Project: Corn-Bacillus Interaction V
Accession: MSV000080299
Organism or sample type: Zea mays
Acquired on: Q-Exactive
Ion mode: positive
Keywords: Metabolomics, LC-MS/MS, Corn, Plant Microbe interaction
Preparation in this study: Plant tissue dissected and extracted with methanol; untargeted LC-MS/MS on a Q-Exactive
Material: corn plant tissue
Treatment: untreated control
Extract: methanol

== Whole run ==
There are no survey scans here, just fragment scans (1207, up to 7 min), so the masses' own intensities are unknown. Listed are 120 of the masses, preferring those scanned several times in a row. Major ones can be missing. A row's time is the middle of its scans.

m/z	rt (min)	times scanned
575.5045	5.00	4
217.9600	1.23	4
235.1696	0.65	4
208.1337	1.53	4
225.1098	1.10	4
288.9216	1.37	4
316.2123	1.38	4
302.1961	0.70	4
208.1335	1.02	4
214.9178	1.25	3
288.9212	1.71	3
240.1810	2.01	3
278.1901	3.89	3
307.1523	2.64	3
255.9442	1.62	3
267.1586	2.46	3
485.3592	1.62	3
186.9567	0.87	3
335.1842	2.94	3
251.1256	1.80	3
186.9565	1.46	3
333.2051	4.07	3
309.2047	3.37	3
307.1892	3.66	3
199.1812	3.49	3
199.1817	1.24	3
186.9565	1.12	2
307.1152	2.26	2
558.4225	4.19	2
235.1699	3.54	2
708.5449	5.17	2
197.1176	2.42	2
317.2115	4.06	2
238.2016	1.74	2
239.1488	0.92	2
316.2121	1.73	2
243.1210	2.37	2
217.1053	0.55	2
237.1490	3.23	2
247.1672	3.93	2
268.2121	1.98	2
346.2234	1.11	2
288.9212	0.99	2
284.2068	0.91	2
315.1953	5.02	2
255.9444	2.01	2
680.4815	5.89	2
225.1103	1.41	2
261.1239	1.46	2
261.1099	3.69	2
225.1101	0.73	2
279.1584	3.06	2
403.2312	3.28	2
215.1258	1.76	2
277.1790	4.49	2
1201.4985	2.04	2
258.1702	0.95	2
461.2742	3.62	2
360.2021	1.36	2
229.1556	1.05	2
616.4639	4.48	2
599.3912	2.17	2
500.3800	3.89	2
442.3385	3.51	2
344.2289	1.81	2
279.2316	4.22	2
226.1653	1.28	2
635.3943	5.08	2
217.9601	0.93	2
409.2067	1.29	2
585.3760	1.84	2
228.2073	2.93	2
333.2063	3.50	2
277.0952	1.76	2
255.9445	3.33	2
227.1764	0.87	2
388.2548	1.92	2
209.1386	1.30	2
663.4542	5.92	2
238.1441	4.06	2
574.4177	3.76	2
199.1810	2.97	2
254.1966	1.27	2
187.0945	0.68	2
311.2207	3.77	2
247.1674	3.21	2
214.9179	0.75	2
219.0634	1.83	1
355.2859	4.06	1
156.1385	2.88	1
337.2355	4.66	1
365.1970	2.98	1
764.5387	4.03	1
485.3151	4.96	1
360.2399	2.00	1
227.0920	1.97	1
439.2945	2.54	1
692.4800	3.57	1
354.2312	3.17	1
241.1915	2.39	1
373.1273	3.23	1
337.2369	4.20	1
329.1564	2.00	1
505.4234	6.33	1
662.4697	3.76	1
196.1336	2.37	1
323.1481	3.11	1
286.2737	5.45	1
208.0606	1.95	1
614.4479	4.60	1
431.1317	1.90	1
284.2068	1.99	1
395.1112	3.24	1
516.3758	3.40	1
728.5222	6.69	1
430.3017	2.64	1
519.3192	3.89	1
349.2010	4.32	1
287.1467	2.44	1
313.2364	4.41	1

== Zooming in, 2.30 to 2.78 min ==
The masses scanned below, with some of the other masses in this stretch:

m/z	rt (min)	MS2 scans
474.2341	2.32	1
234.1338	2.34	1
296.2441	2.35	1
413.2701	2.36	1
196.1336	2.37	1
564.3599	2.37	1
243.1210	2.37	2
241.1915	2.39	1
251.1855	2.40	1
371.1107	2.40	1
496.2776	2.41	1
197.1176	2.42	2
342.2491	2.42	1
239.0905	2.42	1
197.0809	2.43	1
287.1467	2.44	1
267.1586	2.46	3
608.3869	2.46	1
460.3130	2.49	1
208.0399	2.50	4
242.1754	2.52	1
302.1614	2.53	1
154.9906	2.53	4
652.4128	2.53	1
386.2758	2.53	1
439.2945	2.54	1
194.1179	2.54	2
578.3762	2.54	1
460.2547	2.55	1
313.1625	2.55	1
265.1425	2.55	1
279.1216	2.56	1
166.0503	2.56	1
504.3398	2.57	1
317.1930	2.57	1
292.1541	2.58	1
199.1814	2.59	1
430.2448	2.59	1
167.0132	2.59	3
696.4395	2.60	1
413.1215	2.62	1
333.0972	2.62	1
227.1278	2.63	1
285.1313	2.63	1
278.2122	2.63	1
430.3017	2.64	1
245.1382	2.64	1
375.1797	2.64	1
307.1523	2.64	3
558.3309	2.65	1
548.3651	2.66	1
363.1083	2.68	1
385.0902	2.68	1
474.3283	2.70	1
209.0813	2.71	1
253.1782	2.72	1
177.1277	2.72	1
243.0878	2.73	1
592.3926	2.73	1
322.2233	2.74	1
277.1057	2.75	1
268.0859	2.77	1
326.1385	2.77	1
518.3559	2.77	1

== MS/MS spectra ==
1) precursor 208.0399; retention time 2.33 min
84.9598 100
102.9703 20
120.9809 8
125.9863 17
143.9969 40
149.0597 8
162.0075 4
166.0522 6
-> Likely calcium adduct ion: CaC7H10N3O2+. (p = 0.80)

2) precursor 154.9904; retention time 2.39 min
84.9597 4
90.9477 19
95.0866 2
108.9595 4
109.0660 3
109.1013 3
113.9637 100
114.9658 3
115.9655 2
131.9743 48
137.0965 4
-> Likely iron adduct ion: FeC4H7N2O+. (p = 0.92)

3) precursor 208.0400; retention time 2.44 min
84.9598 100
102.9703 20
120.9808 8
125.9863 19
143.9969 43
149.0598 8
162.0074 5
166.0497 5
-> Likely calcium adduct ion: CaC7H10N3O2+. (p = 0.80)

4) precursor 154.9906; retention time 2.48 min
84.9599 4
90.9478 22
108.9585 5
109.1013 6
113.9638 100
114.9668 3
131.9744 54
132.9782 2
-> Likely inorganic or metal-containing ion. (p = 0.80)

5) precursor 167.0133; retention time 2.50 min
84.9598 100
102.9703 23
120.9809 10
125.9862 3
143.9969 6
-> Likely inorganic or metal-containing ion. (p = 0.80)

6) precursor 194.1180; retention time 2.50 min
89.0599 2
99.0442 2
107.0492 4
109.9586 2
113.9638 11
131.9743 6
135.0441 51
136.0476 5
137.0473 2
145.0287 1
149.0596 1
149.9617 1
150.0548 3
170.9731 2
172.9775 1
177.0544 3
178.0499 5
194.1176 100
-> Best ion formula, uncertain: C11H16NO2+. (p = 0.79).
Annotated peaks: 194.1176: precursor; 150.0548: C8H8NO2+ (C3H8 lost); 135.0441: C8H7O2+ (C3H9N lost); 107.0492: C7H7O+ (C4H9NO lost)

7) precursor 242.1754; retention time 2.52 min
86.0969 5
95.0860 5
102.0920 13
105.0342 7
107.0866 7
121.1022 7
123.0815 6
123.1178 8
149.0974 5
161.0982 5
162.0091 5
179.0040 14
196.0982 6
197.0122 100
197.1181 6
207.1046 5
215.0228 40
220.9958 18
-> Best ion formula, uncertain: C13H24NO3+. Some main peaks are unassigned, so the spectrum may be mixed.

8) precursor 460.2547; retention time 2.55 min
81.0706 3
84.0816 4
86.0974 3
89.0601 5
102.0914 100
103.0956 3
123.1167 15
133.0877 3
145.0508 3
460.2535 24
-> Best ion formula, uncertain: C22H38NO9+. A better scan would help confirm this. (p = 0.75).
Annotated peaks: 460.2535: precursor; 123.1167: C9H15+; 102.0914: C5H12NO+; 89.0601: C4H9O2+; 84.0816: C5H10N+

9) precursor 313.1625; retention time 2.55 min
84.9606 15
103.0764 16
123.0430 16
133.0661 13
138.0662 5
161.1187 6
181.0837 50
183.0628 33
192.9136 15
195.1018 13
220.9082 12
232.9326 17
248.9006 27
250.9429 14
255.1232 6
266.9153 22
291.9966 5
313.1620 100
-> Best ion formula, uncertain: C14H26NaO6+. A better scan would help confirm this.

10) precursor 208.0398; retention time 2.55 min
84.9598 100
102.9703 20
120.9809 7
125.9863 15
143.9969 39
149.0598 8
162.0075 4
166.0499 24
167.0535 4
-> Likely calcium adduct ion: CaC7H10N3O2+. (p = 0.80)

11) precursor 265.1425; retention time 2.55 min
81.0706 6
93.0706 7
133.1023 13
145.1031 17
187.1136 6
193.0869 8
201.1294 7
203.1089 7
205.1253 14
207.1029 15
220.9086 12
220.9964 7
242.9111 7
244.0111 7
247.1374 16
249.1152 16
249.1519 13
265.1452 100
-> Best ion formula, uncertain: C15H21O4+.

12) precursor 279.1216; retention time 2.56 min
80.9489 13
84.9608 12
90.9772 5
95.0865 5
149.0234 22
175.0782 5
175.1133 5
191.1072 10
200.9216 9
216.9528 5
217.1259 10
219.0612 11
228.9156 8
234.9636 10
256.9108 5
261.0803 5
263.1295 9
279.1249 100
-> Best ion formula, uncertain: C15H19O5+. A better scan would help confirm this.

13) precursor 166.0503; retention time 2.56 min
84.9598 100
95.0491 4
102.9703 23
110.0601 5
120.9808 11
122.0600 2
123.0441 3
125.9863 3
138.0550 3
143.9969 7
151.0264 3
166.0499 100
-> Likely calcium adduct ion: CaC2H12N3O3+. (p = 0.59)

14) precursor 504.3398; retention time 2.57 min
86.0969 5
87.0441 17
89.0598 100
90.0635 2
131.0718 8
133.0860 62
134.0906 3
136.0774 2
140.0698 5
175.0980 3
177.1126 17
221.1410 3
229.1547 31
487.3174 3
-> Tentatively CCOCCOCCOCCOCCOCCOCCOCCOCCOCCOCCO (C22H46O11, [M+NH4]+). (p = 0.61). Likely class: Organooxygen compounds.
Annotated peaks: 177.1126: C8H17O4+; 133.0860: C6H13O3+; 89.0598: C4H9O2+; 87.0441: C4H7O2+
Ranked candidates for C22H46O11 [M+NH4]+: CCOCCOCCOCCOCCOCCOCCOCCOCCOCCOCCO 61%; OCCOCCOCCOCCOCCCCOCCOCCOCCOCCOCCO 3%; other 36%

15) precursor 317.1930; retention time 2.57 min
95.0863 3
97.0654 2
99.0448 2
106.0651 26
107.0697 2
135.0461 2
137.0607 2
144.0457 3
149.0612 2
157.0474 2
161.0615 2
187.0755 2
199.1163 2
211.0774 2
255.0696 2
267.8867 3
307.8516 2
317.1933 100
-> Small ions: 106.0651 C7H8N+, 99.0448 C5H7O2+, 97.0654 C6H9O+, 95.0863 C7H11+.

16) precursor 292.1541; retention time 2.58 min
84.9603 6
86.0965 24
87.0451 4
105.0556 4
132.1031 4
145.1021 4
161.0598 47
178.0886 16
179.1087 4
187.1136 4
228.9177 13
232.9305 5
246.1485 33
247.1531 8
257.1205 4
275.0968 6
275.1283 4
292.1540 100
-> C16H22NO4+; most likely C16H21NO4 as [M+H]+. No structure assigned. (p = 0.88).
Annotated peaks: 292.1540: precursor; 275.1283: C16H19O4+ (NH3 lost); 246.1485: C15H20NO2+ (CH2O2 lost); 161.0598: C10H9O2+; 145.1021: C11H13+; 105.0556: C4H9O3+; 87.0451: C4H7O2+; 86.0965: C5H12N+

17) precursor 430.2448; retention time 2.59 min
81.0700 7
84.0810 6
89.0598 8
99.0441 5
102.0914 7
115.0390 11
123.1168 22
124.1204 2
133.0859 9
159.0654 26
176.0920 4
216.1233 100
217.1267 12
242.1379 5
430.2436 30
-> [M+H]+ of C21H35NO8, probably COC(=O)CCC(=O)OCCN1C(C)(C)CC(OC(=O)CCC(=O)OC)CC1(C)C. (p = 0.78).
Annotated peaks: 430.2436: precursor; 242.1379: C12H20NO4+; 216.1233: C10H18NO4+; 176.0920: C7H14NO4+; 159.0654: C7H11O4+ (*CCOC(=O)CCC(=O)OC); 133.0859: C6H13O3+; 123.1168: C9H15+; 115.0390: C5H7O3+ (*C(=O)CCC(=O)OC); 102.0914: C5H12NO+; 99.0441: C5H7O2+; 89.0598: C4H9O2+ (*CCC(=O)OC); 84.0810: C5H10N+ tetrahydropyridinium (piperidine type); 81.0700: C6H9+
Ranked candidates for C21H35NO8 [M+H]+: COC(=O)CCC(=O)OCCN1C(C)(C)CC(OC(=O)CCC(=O)OC)CC1(C)C 78%; other 22%

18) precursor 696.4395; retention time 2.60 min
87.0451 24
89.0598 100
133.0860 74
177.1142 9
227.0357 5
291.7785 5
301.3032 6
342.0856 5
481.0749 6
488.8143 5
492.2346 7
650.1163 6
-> [M+NH4]+ of C30H62O16, probably HO-PEG15-OH, OCCOCCOCCOCCOCCOCCOCCOCCOCCOCCOCCOCCOCCOCCOCCO. (p = 0.87).
Annotated peaks: 133.0860: C6H13O3+ (*CCOCCOCCO); 89.0598: C4H9O2+ (*CCOCCO); 87.0451: C4H7O2+
Ranked candidates for C30H62O16 [M+NH4]+: HO-PEG15-OH, OCCOCCOCCOCCOCCOCCOCCOCCOCCOCCOCCOCCOCCOCCOCCO 87%; other 13%

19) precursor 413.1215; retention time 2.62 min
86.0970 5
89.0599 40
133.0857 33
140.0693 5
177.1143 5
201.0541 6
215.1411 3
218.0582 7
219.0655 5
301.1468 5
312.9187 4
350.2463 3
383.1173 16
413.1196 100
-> Small ions: 89.0599 C4H9O2+, 86.0970 C5H12N+.

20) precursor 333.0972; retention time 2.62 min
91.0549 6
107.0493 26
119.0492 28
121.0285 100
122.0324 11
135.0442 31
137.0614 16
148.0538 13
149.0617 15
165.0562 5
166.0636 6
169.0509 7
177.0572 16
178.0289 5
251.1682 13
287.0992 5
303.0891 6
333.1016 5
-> C17H17O7+; most likely C17H16O7 as [M+H]+. No structure assigned. (p = 0.86).
Annotated peaks: 135.0442: C8H7O2+; 121.0285: C7H5O2+; 119.0492: C8H7O+; 107.0493: C7H7O+; 91.0549: C7H7+

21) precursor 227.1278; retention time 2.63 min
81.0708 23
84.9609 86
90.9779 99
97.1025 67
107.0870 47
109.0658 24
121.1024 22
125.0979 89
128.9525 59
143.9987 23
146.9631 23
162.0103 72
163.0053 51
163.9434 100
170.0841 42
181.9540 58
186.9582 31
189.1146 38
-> Mass differences fit C6H10O4 to 81.0708. Small ions: 109.0658 C7H9O+, 81.0708 C6H9+.

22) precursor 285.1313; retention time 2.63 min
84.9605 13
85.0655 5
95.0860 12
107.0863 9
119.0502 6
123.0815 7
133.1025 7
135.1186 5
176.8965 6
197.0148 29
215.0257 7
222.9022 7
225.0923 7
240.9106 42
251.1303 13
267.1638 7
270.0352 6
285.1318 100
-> Small ions: 123.0815 C8H11O+, 107.0863 C8H11+, 95.0860 C7H11+, 85.0655 C5H9O+.

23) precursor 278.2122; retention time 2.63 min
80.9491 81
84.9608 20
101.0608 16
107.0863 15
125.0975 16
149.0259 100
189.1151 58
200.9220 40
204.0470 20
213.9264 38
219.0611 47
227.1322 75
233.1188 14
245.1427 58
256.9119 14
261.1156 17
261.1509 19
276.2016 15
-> Small ions: 107.0863 C8H11+, 101.0608 C5H9O2+.

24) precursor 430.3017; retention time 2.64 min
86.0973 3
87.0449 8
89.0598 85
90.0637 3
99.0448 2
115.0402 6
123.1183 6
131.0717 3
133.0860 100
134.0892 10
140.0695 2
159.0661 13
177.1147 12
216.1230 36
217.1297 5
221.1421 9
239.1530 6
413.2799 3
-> Best ion formula, uncertain: C19H44NO9+. (p = 0.54).
Annotated peaks: 216.1230: C10H18NO4+; 177.1147: C11H15NO+•; 159.0661: C7H11O4+; 133.0860: C6H13O3+; 89.0598: C4H9O2+; 87.0449: C4H7O2+

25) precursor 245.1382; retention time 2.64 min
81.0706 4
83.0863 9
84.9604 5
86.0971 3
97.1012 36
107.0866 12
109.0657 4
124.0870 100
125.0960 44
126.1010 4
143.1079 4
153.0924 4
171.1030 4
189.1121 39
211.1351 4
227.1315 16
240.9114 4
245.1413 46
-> Composition C12H21O5+; not identified further. A better scan would help confirm this. (p = 0.97).
Annotated peaks: 245.1413: precursor; 189.1121: C9H17O4+ (C3H4O lost); 125.0960: C8H13O+; 109.0657: C7H9O+; 107.0866: C8H11+; 97.1012: C7H13+; 83.0863: C6H11+; 81.0706: C6H9+

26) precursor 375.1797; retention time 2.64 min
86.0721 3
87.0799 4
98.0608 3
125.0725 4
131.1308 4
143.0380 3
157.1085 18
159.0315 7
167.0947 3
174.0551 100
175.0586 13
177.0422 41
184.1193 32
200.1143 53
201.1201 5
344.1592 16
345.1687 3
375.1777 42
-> Best ion formula, uncertain: C17H23N6O4+. (p = 0.51).
Annotated peaks: 375.1777: precursor; 344.1592: C16H20N6O3+•; 200.1143: C7H14N5O2+; 184.1193: C7H14N5O+; 177.0422: C9H7NO3+•; 174.0551: C10H8NO2+; 157.1085: C6H13N4O+

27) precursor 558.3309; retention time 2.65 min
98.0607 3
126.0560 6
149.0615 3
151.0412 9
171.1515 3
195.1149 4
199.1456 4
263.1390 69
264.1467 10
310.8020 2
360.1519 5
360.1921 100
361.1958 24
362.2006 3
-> [M+H]+ of C29H43N5O6; probably CC(C)C(N)C(=O)NC(C(=O)N1CCCC1C(=O)N1CCCC1C(=O)NC(Cc1ccccc1)C(=O)O)C(C)C or a near isomer. (p = 0.78). Likely class: Polypeptides.
Annotated peaks: 360.1921: C19H26N3O4+; 264.1467: C12H18N5O2+; 263.1390: C14H19N2O3+; 126.0560: C6H8NO2+

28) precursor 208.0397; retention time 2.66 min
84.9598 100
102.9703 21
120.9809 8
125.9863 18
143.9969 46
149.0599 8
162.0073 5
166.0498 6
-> Likely calcium adduct ion: CaC7H10N3O2+. (p = 0.80)

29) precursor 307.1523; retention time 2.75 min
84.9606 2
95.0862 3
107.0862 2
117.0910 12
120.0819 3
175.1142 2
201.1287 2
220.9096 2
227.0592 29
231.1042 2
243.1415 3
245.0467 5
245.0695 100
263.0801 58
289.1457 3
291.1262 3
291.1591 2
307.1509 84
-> Best ion formula, uncertain: C15H24NaO5+. Some main peaks are unassigned, so the spectrum may be mixed.

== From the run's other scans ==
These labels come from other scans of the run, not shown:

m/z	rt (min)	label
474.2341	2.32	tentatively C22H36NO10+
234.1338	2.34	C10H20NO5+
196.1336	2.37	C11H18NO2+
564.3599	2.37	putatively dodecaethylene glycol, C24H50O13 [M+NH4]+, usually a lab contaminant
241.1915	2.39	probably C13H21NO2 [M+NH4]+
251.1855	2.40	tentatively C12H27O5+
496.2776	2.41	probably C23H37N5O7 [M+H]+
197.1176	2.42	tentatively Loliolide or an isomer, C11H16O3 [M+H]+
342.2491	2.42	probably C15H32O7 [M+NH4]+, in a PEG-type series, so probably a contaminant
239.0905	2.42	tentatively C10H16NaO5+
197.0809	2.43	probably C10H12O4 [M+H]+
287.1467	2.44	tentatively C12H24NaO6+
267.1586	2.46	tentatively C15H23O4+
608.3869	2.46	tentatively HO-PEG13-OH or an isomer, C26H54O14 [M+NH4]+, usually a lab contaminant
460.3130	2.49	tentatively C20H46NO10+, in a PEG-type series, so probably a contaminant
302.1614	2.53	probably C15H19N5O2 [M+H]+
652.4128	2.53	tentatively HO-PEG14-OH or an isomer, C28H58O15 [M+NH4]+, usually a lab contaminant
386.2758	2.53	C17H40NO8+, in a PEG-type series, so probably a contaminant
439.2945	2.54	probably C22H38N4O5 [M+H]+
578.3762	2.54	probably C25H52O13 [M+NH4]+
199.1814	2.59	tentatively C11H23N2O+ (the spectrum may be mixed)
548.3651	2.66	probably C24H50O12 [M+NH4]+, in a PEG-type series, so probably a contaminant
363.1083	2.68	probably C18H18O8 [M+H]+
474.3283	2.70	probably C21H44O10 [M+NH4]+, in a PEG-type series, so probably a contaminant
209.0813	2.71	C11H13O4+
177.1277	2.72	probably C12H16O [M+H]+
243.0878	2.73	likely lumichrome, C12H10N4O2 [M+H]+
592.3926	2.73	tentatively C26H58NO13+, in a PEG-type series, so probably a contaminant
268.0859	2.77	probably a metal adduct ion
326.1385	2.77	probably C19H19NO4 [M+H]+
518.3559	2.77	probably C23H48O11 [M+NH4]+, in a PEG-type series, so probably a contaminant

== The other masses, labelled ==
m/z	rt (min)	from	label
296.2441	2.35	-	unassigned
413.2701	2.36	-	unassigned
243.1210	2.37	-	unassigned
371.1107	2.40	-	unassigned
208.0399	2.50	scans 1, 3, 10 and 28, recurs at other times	probably a calcium adduct ion (perhaps background, or a peak's tail)
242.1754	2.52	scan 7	tentatively C13H24NO3+ (the spectrum may be mixed)
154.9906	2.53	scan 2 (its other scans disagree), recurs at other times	probably an iron adduct ion (perhaps background, or a peak's tail)
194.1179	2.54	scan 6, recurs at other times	tentatively C11H16NO2+ (perhaps background, or a peak's tail)
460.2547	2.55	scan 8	tentatively C22H38NO9+
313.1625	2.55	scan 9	tentatively C14H26NaO6+
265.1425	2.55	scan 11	tentatively C15H21O4+
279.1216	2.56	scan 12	tentatively C15H19O5+
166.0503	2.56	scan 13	probably a calcium adduct ion
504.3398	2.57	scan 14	tentatively CCOCCOCCOCCOCCOCCOCCOCCOCCOCCOCCO, C22H46O11 [M+NH4]+, usually a lab contaminant
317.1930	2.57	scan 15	unassigned
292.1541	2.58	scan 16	probably C16H21NO4 [M+H]+
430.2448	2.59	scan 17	likely COC(=O)CCC(=O)OCCN1C(C)(C)CC(OC(=O)CCC(=O)OC)CC1(C)C, C21H35NO8 [M+H]+, usually a lab contaminant
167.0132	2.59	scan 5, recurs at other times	probably an inorganic or metal-containing ion (perhaps background, or a peak's tail)
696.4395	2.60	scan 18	likely HO-PEG15-OH, C30H62O16 [M+NH4]+, usually a lab contaminant
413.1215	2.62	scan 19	unassigned
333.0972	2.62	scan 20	probably C17H16O7 [M+H]+
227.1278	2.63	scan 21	unassigned
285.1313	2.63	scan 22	unassigned
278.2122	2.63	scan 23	unassigned
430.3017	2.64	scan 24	tentatively C19H44NO9+, in a PEG-type series, so probably a contaminant
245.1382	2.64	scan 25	probably C12H21O5+
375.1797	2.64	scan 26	tentatively C17H23N6O4+
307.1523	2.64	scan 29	tentatively C15H24NaO5+ (the spectrum may be mixed)
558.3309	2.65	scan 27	likely CC(C)C(N)C(=O)NC(C(=O)N1CCCC1C(=O)N1CCCC1C(=O)NC(Cc1ccccc1)C(=O)O)C(C)C or an isomer, C29H43N5O6 [M+H]+
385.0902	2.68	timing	probably [M+Na]+ of the molecule that gives 363.1083 (C18H18O8)
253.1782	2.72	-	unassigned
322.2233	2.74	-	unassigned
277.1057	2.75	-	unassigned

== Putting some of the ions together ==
- At 2.68 min, 2 masses probably come from one molecule, C18H18O8: 363.1083 [M+H]+ and 385.0902 [M+Na]+.